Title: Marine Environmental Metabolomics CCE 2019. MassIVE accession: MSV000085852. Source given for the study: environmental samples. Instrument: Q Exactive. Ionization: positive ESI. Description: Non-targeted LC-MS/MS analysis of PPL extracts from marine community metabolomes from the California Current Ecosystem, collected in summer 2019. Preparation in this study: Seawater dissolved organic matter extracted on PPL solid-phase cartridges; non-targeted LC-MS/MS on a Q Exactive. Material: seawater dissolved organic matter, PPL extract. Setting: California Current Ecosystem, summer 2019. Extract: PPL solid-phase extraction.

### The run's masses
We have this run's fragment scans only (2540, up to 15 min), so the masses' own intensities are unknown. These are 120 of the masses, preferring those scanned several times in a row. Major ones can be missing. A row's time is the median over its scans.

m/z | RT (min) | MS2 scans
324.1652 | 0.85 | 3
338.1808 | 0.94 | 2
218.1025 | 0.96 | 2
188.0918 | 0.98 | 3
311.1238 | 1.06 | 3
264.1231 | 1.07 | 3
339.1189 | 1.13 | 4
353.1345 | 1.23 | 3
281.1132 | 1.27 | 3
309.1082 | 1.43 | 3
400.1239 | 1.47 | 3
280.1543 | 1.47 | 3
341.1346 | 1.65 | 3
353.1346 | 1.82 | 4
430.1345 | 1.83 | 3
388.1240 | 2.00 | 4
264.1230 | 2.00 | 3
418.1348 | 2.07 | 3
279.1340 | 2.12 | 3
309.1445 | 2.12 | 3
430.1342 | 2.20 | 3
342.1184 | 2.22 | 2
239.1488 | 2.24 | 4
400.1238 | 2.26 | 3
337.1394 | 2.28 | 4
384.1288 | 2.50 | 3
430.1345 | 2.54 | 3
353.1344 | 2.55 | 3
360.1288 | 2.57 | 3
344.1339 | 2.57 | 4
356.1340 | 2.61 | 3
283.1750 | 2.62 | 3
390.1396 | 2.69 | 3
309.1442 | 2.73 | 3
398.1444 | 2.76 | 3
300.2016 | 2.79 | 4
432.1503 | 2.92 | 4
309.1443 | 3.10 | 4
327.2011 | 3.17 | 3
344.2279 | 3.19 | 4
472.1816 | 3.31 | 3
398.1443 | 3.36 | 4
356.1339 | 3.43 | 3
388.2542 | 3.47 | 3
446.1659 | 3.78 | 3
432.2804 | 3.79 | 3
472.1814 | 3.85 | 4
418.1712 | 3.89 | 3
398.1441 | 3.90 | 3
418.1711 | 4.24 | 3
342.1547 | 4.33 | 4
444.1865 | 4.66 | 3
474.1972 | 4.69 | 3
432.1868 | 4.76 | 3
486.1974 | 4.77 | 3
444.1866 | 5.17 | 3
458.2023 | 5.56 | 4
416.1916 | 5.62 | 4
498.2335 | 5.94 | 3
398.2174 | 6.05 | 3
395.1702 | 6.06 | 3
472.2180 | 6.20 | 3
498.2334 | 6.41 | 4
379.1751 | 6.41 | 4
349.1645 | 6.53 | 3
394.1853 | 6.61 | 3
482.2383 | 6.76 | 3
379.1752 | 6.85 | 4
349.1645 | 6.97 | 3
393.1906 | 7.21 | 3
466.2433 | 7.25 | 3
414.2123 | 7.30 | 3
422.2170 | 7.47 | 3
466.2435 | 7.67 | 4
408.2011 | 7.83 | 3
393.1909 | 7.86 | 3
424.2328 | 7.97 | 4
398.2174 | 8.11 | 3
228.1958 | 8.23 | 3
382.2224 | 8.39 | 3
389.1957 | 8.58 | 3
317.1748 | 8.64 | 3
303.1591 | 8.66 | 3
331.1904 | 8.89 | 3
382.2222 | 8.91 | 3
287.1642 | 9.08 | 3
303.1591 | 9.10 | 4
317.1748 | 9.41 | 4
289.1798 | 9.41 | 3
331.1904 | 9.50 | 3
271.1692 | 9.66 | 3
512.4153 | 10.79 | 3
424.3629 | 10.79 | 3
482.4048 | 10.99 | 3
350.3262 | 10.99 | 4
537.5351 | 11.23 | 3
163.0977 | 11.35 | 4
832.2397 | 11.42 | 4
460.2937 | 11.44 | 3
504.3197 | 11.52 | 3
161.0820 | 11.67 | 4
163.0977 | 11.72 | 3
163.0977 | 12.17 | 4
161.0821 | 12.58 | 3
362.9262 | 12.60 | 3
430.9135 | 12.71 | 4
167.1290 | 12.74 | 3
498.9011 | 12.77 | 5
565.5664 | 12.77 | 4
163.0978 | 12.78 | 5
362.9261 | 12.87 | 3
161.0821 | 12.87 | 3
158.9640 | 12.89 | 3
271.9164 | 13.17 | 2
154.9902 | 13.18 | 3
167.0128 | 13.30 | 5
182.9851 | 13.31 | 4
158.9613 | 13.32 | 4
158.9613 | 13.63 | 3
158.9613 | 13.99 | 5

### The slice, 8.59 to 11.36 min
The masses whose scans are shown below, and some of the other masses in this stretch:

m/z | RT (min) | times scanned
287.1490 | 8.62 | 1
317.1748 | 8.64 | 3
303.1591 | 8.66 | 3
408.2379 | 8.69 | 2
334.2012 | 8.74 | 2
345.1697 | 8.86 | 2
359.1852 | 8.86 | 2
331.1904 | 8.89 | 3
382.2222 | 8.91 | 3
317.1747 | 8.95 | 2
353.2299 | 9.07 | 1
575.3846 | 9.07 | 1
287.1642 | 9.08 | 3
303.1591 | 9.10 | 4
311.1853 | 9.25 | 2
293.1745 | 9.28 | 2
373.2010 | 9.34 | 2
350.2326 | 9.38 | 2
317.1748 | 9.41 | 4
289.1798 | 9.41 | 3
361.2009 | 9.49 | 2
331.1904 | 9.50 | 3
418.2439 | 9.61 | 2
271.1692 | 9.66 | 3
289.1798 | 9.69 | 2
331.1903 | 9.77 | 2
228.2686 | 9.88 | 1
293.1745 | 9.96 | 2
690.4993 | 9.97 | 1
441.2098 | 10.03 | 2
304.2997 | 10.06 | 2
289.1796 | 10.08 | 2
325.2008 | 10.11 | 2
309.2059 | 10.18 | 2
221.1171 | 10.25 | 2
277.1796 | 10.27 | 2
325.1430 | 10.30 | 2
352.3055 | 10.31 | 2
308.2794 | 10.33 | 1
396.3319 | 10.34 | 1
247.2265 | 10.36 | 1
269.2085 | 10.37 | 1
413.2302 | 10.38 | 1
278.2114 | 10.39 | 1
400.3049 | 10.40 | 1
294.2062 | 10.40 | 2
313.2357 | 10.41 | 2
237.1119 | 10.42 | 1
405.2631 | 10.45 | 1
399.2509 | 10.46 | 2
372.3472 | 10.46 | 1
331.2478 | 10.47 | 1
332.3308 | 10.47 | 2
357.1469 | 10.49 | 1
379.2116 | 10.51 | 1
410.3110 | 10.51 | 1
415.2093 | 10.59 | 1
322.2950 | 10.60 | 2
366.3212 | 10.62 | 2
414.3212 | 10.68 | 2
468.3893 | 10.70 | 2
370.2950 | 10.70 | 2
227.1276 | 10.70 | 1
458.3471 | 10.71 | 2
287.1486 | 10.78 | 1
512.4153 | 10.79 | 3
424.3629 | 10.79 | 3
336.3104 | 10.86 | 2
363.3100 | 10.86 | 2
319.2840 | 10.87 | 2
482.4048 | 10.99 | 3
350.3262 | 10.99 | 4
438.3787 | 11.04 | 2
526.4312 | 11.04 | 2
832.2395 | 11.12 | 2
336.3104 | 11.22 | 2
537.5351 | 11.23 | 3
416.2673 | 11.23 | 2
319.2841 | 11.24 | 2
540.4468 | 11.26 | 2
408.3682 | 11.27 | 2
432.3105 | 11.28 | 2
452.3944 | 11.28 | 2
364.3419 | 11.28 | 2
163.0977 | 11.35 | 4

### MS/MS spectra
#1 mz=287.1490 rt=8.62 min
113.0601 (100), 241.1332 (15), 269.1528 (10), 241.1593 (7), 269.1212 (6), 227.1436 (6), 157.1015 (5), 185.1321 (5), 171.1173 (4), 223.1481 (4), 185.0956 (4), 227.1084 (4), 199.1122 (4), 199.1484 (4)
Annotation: Tentative composition C14H23O6+. Confidence 0.57.
Peak assignments: 113.0601: C6H9O2+ (loss of C8H14O4); 157.1015: C12H13+; 171.1173: C13H15+
Chance of each structure for C14H22O6 [M+H]+: 46% C=C(C)C(=O)OCCOCCOCCOC(=O)C(=C)C; 54% other

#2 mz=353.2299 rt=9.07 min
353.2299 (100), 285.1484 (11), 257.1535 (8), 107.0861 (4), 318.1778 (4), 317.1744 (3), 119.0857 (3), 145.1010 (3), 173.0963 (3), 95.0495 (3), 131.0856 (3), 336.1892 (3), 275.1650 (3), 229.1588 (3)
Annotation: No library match. No formula scored well. By mass alone: 131.0856 C10H11+, 119.0857 C9H11+, 107.0861 C8H11+, 95.0495 C6H7O+.

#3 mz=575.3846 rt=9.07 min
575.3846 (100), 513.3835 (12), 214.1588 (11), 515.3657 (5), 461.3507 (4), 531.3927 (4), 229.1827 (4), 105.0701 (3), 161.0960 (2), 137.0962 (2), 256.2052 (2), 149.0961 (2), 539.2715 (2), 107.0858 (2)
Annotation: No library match. No formula scored well. Losses from the precursor: C2H4O2 to 515.3657. By mass alone: 137.0962 C9H13O+, 107.0858 C8H11+, 105.0701 C8H9+.

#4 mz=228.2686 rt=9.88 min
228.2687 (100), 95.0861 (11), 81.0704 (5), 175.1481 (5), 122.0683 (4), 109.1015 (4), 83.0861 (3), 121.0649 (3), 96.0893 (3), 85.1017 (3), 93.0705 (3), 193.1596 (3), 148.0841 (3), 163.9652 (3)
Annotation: Tentative composition C15H34N+.

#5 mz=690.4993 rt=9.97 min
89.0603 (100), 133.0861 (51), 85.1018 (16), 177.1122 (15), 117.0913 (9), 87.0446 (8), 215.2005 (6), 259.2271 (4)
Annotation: Tentatively CCCCCCCCCOCCOCCOCCOCCOCCOCCOCCOCCOCCOCCOCCOCCO (C33H68O13, [M+NH4]+). Confidence 0.51.
Peak assignments: 85.1018: C6H13+; 87.0446: C4H7O2+; 89.0603: C4H9O2+; 117.0913: C6H13O2+; 133.0861: C6H13O3+; 177.1122: C8H17O4+; 215.2005: C13H27O2+
Chance of each structure for C33H68O13 [M+NH4]+: 51% CCCCCCCCCOCCOCCOCCOCCOCCOCCOCCOCCOCCOCCOCCOCCO; 49% other

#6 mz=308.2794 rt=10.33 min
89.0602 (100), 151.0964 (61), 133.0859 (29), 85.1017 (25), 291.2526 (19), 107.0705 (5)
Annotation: Tentatively 2-[2-(2-decoxyethoxy)ethoxy]ethanol, CCCCCCCCCCOCCOCCOCCO or a related isomer (C16H34O4, [M+NH4]+). Confidence 0.56. Likely class: Organooxygen compounds.
Peak assignments: 85.1017: C6H13+; 107.0705: C4H11O3+; 151.0964: C6H15O4+ (loss of C10H23N)

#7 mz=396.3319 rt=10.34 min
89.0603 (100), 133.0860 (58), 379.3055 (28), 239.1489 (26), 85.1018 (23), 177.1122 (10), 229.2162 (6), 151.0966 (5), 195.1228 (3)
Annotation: Tentatively 2-[2-[2-[2-(2-decoxyethoxy)ethoxy]ethoxy]ethoxy]ethanol, CCCCCCCCCCOCCOCCOCCOCCOCCO or a related isomer (C20H42O6, [M+NH4]+). Confidence 0.51. Likely class: Organooxygen compounds.
Peak assignments: 85.1018: C6H13+; 89.0603: C4H9O2+; 133.0860: C6H13O3+; 151.0966: C6H15O4+; 177.1122: C8H17O4+; 239.1489: C10H23O6+ (loss of C10H23N); 379.3055: C20H43O6+ (loss of NH3)

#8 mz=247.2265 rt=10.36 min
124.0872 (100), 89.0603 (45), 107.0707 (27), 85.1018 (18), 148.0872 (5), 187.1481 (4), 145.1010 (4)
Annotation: Likely formula C14H30O3 ([M+H]+, ion C14H31O3+).

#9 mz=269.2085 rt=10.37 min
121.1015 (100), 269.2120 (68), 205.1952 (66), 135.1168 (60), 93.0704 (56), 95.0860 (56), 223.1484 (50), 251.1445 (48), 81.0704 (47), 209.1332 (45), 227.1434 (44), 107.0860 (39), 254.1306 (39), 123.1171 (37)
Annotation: Elutes with scan 8, and the two masses fit one molecule, C14H30O3, as [M+H]+ there and [M+Na]+ here. So this ion is probably C14H30NaO3+.

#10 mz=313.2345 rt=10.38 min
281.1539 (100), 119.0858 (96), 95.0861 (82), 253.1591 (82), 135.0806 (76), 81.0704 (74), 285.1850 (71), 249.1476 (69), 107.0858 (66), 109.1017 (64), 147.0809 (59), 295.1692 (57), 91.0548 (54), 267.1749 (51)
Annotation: Comes out with scan 6, and the two masses fit one molecule, C16H34O4, as [M+NH4]+ there and [M+Na]+ here. Without that clue: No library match. No formula scored well. By mass alone: 109.1017 C8H13+, 107.0858 C8H11+, 95.0861 C7H11+, 91.0548 C7H7+, 81.0704 C6H9+. Commonly read as 91.0548 (benzyl or tropylium), though other structures fit.

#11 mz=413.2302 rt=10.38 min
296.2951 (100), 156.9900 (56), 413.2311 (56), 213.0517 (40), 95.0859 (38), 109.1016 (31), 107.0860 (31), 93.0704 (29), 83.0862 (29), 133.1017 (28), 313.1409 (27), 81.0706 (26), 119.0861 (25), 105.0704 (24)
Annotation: Likely formula C18H37O8P ([M+H]+, ion C18H38O8P+). A better scan would help confirm this. Confidence 0.87.
Peak assignments: 81.0706: C6H9+; 83.0862: C6H11+; 93.0704: C7H9+; 95.0859: C7H11+; 105.0704: C8H9+; 107.0860: C8H11+; 109.1016: C8H13+; 119.0861: C9H11+; 133.1017: C10H13+; 156.9900: C2H6O6P+; 413.2311: C18H38O8P+ (precursor)
Chance of each structure for C18H37O8P [M+H]+: 14% CCCCOCCOP(=O)(OCCOCCCC)OCC(=O)OCCCC (in silico); 86% other

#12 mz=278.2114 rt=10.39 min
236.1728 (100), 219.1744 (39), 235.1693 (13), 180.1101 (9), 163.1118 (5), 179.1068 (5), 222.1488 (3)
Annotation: Tentative composition C17H28NO2+.

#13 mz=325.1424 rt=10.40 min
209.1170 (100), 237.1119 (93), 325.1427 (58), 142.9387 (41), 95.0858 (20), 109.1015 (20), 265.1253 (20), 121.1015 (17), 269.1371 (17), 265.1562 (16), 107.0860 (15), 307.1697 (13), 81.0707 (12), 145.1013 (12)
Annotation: Tentative composition C20H21O4+. A better scan would help confirm this. Confidence 0.70.
Peak assignments: 81.0707: C6H9+; 95.0858: C7H11+; 107.0860: C8H11+; 109.1015: C8H13+; 121.1015: C9H13+; 145.1013: C11H13+ (loss of C9H8O4); 209.1170: C12H17O3+ (loss of C8H4O); 325.1427: C20H21O4+ (precursor)

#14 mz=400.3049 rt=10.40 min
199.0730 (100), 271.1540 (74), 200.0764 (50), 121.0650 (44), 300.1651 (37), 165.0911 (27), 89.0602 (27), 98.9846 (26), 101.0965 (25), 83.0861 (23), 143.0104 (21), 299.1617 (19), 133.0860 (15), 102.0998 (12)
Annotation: Likely formula C22H38O5 ([M+NH4]+, ion C22H42NO5+). Some main peaks are unassigned, so the spectrum may be mixed.

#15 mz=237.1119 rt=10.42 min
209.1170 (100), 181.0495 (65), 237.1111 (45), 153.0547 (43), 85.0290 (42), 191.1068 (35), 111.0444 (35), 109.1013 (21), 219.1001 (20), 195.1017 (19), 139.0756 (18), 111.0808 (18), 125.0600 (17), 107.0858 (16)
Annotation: Composition C13H17O4+; not identified further. Confidence 0.99.
Peak assignments: 85.0290: C4H5O2+ (loss of C9H12O2); 107.0858: C8H11+ (loss of C5H6O4); 109.1013: C8H13+ (loss of C5H4O4); 111.0444: C6H7O2+ (loss of C7H10O2); 111.0808: C7H11O+ (loss of C6H6O3); 125.0600: C7H9O2+ (loss of C6H8O2); 139.0756: C8H11O2+ (loss of C5H6O2); 153.0547: C8H9O3+ (loss of C5H8O); 181.0495: C9H9O4+ (loss of C4H8); 191.1068: C12H15O2+ (loss of CH2O2); 195.1017: C11H15O3+ (loss of C2H2O); 209.1170: C12H17O3+ (loss of CO); 237.1111: C13H17O4+ (precursor)

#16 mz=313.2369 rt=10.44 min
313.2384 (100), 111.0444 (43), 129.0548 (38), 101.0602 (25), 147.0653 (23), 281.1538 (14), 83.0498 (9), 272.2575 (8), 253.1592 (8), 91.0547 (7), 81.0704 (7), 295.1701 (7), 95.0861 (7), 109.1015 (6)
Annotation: Appears at about the same time as scan 6, and together they fit one molecule, C16H34O4, as [M+NH4]+ there and [M+Na]+ here. Going by this scan only: Composition C18H33O4+; not identified further. Confidence 1.00.
Peak assignments: 81.0704: C6H9+; 83.0498: C5H7O+; 91.0547: C7H7+; 95.0861: C7H11+; 101.0602: C5H9O2+; 109.1015: C8H13+; 111.0444: C6H7O2+; 129.0548: C6H9O3+ (loss of C12H24O); 147.0653: C6H11O4+ (loss of C12H22); 313.2384: C18H33O4+ (precursor)

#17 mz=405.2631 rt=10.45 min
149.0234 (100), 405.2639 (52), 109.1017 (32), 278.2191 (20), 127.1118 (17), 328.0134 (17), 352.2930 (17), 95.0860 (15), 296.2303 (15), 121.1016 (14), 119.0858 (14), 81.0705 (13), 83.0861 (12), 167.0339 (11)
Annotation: Likely formula C24H36O5 ([M+H]+, ion C24H37O5+). Confidence 0.74.
Peak assignments: 81.0705: C6H9+; 83.0861: C6H11+; 95.0860: C7H11+; 109.1017: C8H13+; 119.0858: C9H11+; 121.1016: C9H13+; 127.1118: C8H15O+; 149.0234: C8H5O3+; 167.0339: C8H7O4+; 405.2639: C24H37O5+ (precursor)

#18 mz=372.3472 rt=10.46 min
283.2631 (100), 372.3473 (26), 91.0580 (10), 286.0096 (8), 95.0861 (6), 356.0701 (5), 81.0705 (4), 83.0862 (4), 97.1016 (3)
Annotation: Tentatively 2-hexadecanoyloxyethyl-(2-hydroxyethyl)-dimethylazanium, CCCCCCCCCCCCCCCC(=O)OCC[N+](C)(C)CCO or a related isomer (C22H46NO3, [M]+). Confidence 0.69.
Peak assignments: 95.0861: C7H11+; 283.2631: C18H35O2+ (loss of C4H11NO); 372.3473: C22H46NO3+ (precursor)

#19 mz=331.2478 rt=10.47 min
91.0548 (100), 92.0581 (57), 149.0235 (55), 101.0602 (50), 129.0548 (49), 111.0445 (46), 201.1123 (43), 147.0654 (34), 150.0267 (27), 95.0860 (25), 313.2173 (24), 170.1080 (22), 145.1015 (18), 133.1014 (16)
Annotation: Tentative composition C18H35O5+. Confidence 0.85.
Peak assignments: 91.0548: C7H7+; 95.0860: C7H11+; 101.0602: C5H9O2+; 111.0445: C6H7O2+; 129.0548: C6H9O3+; 133.1014: C10H13+; 145.1015: C11H13+; 147.0654: C6H11O4+ (loss of C12H24O); 201.1123: C10H17O4+ (loss of C8H18O)

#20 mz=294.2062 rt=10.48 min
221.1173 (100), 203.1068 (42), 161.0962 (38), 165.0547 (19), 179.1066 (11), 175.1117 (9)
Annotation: Composition C17H28NO3+; not identified further. Confidence 1.00. Likely class: Benzene and substituted derivatives.
Peak assignments: 161.0962: C11H13O+ (loss of C6H15NO2); 165.0547: C9H9O3+ (loss of C8H19N); 175.1117: C12H15O+ (loss of C5H13NO2); 179.1066: C11H15O2+ (loss of C6H13NO); 221.1173: C13H17O3+ (loss of C4H11N)

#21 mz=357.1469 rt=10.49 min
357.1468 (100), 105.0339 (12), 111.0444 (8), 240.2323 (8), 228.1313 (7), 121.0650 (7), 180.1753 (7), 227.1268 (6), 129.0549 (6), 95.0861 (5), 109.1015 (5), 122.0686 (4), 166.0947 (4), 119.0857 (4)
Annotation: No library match. No formula scored well. By mass alone: 129.0549 C6H9O3+, 121.0650 C8H9O+, 119.0857 C9H11+, 111.0444 C6H7O2+, 109.1015 C8H13+, 95.0861 C7H11+.

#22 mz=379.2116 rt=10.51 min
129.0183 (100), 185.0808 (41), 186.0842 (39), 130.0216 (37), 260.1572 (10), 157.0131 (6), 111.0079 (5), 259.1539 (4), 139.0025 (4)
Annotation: Likely formula C21H30O6 ([M+H]+, ion C21H31O6+). A better scan would help confirm this. Confidence 0.71.
Peak assignments: 111.0079: C5H3O3+; 129.0183: C5H5O4+; 157.0131: C6H5O5+; 185.0808: C9H13O4+ (loss of C12H18O2)
Chance of each structure for C21H30O6 [M+H]+: 17% 6-beta-Hydroxycortisol, CC12CCC(=O)C=C1C(O)CC1C2C(O)CC2(C)C1CCC2(O)C(=O)CO; 83% other

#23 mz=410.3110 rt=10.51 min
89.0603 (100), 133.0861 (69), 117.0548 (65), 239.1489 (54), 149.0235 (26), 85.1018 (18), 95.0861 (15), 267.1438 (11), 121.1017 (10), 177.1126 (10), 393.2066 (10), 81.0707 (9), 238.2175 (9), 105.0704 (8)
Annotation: Tentative composition C20H44NO7+. Confidence 0.54.
Peak assignments: 81.0707: C6H9+; 85.1018: C6H13+; 89.0603: C4H9O2+; 95.0861: C7H11+; 105.0704: C8H9+; 117.0548: C5H9O3+; 121.1017: C9H13+; 133.0861: C6H13O3+; 177.1126: C8H17O4+; 239.1489: C10H23O6+ (loss of C10H21NO); 267.1438: C11H23O7+ (loss of C9H21N)

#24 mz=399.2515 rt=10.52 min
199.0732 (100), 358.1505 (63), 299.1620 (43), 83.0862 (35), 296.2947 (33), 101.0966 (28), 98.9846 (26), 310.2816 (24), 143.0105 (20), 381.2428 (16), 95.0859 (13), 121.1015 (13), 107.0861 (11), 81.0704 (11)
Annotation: Tentatively Tri(butoxyethyl)phosphate, CCCCOCCOP(=O)(OCCOCCCC)OCCOCCCC (C18H39O7P, [M+H]+). Confidence 0.62.
Peak assignments: 81.0704: C6H9+; 83.0862: C6H11+; 95.0859: C7H11+; 98.9846: H4O4P+; 101.0966: C6H13O+; 107.0861: C8H11+; 121.1015: C9H13+; 143.0105: C2H8O5P+; 199.0732: C6H16O5P+; 299.1620: C12H28O6P+ (loss of C6H12O); 381.2428: C18H38O6P+ (loss of H2O)
Chance of each structure for C18H39O7P [M+H]+: 65% Tri(butoxyethyl)phosphate, CCCCOCCOP(=O)(OCCOCCCC)OCCOCCCC; 6% tris[1-(2-methylpropoxy)ethyl] phosphate, CC(C)COC(C)OP(=O)(OC(C)OCC(C)C)OC(C)OCC(C)C; 29% other

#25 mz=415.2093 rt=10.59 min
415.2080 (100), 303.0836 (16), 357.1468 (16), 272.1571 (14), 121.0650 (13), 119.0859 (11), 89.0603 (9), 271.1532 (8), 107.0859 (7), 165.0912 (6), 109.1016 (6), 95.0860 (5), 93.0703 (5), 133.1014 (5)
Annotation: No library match. No formula scored well. By mass alone: 133.1014 C10H13+, 121.0650 C8H9O+, 119.0859 C9H11+, 109.1016 C8H13+, 107.0859 C8H11+, 95.0860 C7H11+, 93.0703 C7H9+, 89.0603 C4H9O2+. Commonly read as 89.0603 (polyethylene glycol unit), though other structures fit.

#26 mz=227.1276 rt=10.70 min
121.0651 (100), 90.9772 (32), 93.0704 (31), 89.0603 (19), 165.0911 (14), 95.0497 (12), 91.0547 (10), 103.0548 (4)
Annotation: Likely formula C12H18O4 ([M+H]+, ion C12H19O4+). Confidence 0.79.
Peak assignments: 89.0603: C4H9O2+ (loss of C8H10O2); 91.0547: C7H7+ (loss of C5H12O4); 93.0704: C7H9+ (loss of C5H10O4); 95.0497: C6H7O+ (loss of C6H12O3); 103.0548: C8H7+; 121.0651: C8H9O+ (loss of C4H10O3); 165.0911: C10H13O2+ (loss of C2H6O2)
Chance of each structure for C12H18O4 [M+H]+: 47% 2-[2-(2-phenoxyethoxy)ethoxy]ethanol, OCCOCCOCCOc1ccccc1; 53% other

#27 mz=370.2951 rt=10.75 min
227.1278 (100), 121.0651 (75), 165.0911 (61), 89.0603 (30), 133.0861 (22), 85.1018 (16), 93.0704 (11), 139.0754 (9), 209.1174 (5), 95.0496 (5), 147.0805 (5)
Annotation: Likely formula C21H36O4 ([M+NH4]+, ion C21H40NO4+). Confidence 0.99. Likely class: Phenol ethers.
Peak assignments: 85.1018: C6H13+; 93.0704: C7H9+; 95.0496: C6H7O+; 121.0651: C8H9O+; 139.0754: C8H11O2+; 147.0805: C10H11O+; 165.0911: C10H13O2+; 227.1278: C12H19O4+ (loss of C9H21N)
Chance of each structure for C21H36O4 [M+NH4]+: 29% CCCCCCC(C)(C)c1ccc(OCCOCCOCCO)cc1; 71% other

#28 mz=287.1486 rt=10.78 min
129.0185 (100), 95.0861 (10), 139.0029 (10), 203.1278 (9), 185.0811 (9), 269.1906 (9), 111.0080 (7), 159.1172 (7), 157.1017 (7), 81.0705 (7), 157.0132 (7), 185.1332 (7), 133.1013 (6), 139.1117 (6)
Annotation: Likely formula C14H22O6 ([M+H]+, ion C14H23O6+). Confidence 0.82.
Peak assignments: 81.0705: C6H9+; 95.0861: C7H11+ (loss of C7H12O6); 111.0080: C5H3O3+ (loss of C9H20O3); 129.0185: C5H5O4+ (loss of C9H18O2); 133.1013: C10H13+ (loss of C4H10O6); 139.1117: C9H15O+ (loss of C5H8O5); 157.0132: C6H5O5+ (loss of C8H18O); 157.1017: C12H13+; 159.1172: C12H15+; 185.0811: C9H13O4+ (loss of C5H10O2); 203.1278: C10H19O4+ (loss of C4H4O2)

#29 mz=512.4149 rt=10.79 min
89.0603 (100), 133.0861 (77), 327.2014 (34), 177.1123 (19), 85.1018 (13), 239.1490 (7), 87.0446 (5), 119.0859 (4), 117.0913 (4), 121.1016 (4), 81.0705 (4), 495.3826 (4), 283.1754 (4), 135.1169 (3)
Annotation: Likely formula C26H54O8 ([M+NH4]+, ion C26H58NO8+). Confidence 0.92. Likely class: Organooxygen compounds.
Peak assignments: 81.0705: C6H9+; 85.1018: C6H13+; 87.0446: C4H7O2+; 89.0603: C4H9O2+; 117.0913: C6H13O2+; 119.0859: C9H11+; 121.1016: C9H13+; 133.0861: C6H13O3+; 177.1123: C8H17O4+; 239.1490: C10H23O6+; 327.2014: C14H31O8+ (loss of C12H27N)

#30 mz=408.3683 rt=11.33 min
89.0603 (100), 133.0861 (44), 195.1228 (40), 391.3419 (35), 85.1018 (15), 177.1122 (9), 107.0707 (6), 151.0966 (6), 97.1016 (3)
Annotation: Tentatively 2-[2-[2-(2-tetradecoxyethoxy)ethoxy]ethoxy]ethanol, CCCCCCCCCCCCCCOCCOCCOCCOCCO or a related isomer (C22H46O5, [M+NH4]+). Confidence 0.69. Likely class: Organooxygen compounds.
Peak assignments: 85.1018: C6H13+; 107.0707: C4H11O3+; 151.0966: C6H15O4+; 195.1228: C8H19O5+; 391.3419: C22H47O5+ (loss of NH3)

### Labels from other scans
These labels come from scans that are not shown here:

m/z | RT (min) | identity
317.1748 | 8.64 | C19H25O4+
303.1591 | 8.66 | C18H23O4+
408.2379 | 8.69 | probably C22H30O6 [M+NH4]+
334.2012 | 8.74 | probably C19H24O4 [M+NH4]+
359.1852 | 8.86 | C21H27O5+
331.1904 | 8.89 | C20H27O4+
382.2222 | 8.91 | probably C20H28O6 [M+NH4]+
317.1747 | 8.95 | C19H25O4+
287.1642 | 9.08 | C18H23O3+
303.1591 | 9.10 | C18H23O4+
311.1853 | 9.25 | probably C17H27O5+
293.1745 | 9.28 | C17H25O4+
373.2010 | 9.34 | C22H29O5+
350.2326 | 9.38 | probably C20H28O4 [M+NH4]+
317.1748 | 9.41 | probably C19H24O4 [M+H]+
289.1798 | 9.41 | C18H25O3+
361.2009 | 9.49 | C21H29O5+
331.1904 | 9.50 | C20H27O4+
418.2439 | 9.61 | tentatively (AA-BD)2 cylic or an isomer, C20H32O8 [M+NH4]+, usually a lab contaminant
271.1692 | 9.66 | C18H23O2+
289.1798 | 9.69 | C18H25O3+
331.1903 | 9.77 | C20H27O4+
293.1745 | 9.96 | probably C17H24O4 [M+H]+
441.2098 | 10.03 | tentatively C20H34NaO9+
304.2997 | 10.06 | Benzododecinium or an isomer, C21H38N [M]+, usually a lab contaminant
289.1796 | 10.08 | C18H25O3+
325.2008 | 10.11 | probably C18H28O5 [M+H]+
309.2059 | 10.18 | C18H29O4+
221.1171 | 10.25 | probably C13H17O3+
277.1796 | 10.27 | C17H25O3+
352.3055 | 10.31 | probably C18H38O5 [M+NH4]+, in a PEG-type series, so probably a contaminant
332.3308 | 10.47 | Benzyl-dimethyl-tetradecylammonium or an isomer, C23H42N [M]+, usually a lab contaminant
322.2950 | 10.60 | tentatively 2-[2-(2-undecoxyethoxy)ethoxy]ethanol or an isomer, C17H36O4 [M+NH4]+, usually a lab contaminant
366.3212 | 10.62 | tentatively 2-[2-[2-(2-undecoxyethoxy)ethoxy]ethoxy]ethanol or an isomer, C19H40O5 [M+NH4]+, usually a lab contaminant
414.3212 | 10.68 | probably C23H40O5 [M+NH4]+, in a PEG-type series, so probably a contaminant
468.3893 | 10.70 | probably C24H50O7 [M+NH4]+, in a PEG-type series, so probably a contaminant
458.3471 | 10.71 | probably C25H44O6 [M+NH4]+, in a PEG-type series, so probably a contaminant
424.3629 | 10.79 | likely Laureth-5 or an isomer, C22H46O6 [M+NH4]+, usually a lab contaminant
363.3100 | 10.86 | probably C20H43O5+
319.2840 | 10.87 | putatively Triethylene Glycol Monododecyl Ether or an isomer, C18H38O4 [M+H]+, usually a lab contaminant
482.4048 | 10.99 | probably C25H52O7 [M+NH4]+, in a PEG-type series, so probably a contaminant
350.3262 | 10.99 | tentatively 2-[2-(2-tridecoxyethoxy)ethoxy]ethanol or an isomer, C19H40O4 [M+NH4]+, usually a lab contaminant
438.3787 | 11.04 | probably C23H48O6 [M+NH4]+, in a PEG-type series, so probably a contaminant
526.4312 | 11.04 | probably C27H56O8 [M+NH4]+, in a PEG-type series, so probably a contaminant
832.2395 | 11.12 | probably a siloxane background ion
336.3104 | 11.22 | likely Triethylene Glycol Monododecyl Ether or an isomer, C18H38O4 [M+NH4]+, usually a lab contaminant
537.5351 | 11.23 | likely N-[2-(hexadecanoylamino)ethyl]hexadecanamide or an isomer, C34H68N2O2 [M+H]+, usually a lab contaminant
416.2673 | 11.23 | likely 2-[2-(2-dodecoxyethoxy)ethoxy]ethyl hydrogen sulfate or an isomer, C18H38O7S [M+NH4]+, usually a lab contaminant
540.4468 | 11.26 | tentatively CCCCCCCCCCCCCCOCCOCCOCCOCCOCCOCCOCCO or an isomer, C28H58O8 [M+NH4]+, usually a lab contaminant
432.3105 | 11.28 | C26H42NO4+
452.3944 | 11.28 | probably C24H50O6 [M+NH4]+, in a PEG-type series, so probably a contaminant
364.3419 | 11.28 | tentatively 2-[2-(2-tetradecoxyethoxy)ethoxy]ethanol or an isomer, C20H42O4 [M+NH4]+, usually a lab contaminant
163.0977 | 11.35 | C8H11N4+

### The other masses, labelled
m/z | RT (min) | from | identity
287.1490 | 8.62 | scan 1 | tentatively C14H23O6+
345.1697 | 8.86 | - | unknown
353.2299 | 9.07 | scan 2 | unknown
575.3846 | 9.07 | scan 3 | unknown
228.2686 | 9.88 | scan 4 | tentatively C15H34N+
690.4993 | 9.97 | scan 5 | tentatively CCCCCCCCCOCCOCCOCCOCCOCCOCCOCCOCCOCCOCCOCCOCCO, C33H68O13 [M+NH4]+, usually a lab contaminant
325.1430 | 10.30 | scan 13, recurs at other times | tentatively C20H21O4+ (perhaps background, or a peak's tail)
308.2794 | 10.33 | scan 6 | tentatively 2-[2-(2-decoxyethoxy)ethoxy]ethanol or an isomer, C16H34O4 [M+NH4]+, usually a lab contaminant
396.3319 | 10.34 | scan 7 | tentatively 2-[2-[2-[2-(2-decoxyethoxy)ethoxy]ethoxy]ethoxy]ethanol or an isomer, C20H42O6 [M+NH4]+, usually a lab contaminant
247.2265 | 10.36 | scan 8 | probably C14H30O3 [M+H]+
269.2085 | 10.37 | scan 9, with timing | probably [M+Na]+ of the molecule that gives 247.2265 (C14H30O3)
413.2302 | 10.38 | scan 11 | probably C18H37O8P [M+H]+
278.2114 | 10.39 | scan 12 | tentatively C17H28NO2+
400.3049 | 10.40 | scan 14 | probably C22H38O5 [M+NH4]+ (the spectrum may be mixed)
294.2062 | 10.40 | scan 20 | C17H28NO3+
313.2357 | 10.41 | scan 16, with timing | C18H33O4+, though it may just be [M+Na]+ of the molecule that gives 308.2794 (tentatively 2-[2-(2-decoxyethoxy)ethoxy]ethanol or an isomer), usually a lab contaminant
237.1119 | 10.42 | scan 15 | C13H17O4+
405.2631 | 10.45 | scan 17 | probably C24H36O5 [M+H]+
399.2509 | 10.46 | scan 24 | tentatively Tri(butoxyethyl)phosphate, C18H39O7P [M+H]+, usually a lab contaminant
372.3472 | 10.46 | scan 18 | tentatively 2-hexadecanoyloxyethyl-(2-hydroxyethyl)-dimethylazanium or an isomer, C22H46NO3 [M]+
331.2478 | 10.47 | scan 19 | tentatively C18H35O5+
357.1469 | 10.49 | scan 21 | unknown
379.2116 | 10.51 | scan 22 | probably C21H30O6 [M+H]+
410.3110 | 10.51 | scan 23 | tentatively C20H44NO7+
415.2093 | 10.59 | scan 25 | unknown
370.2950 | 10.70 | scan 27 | probably C21H36O4 [M+NH4]+, in a PEG-type series, so probably a contaminant
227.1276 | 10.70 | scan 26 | probably C12H18O4 [M+H]+
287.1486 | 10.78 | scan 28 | probably C14H22O6 [M+H]+
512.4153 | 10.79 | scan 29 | probably C26H54O8 [M+NH4]+, in a PEG-type series, so probably a contaminant
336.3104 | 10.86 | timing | probably [M+NH4]+ of the molecule that gives 319.2840 (putatively Triethylene Glycol Monododecyl Ether or an isomer), usually a lab contaminant
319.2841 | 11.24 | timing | probably [M+H]+ of the molecule that gives 336.3104 (likely Triethylene Glycol Monododecyl Ether or an isomer), usually a lab contaminant
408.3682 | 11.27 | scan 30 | tentatively 2-[2-[2-(2-tetradecoxyethoxy)ethoxy]ethoxy]ethanol or an isomer, C22H46O5 [M+NH4]+, usually a lab contaminant

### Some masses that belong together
- At 10.36 min, 2 masses probably come from one molecule, C14H30O3: 247.2265 [M+H]+ and 269.2085 [M+Na]+.
- At 10.87 min, 2 masses probably come from one molecule, putatively Triethylene Glycol Monododecyl Ether or an isomer (C18H38O4), usually a lab contaminant: 319.2840 [M+H]+ and 336.3104 [M+NH4]+.
- At 11.22 min, 2 masses probably come from one molecule, likely Triethylene Glycol Monododecyl Ether or an isomer (C18H38O4), usually a lab contaminant: 336.3104 [M+NH4]+ and 319.2841 [M+H]+.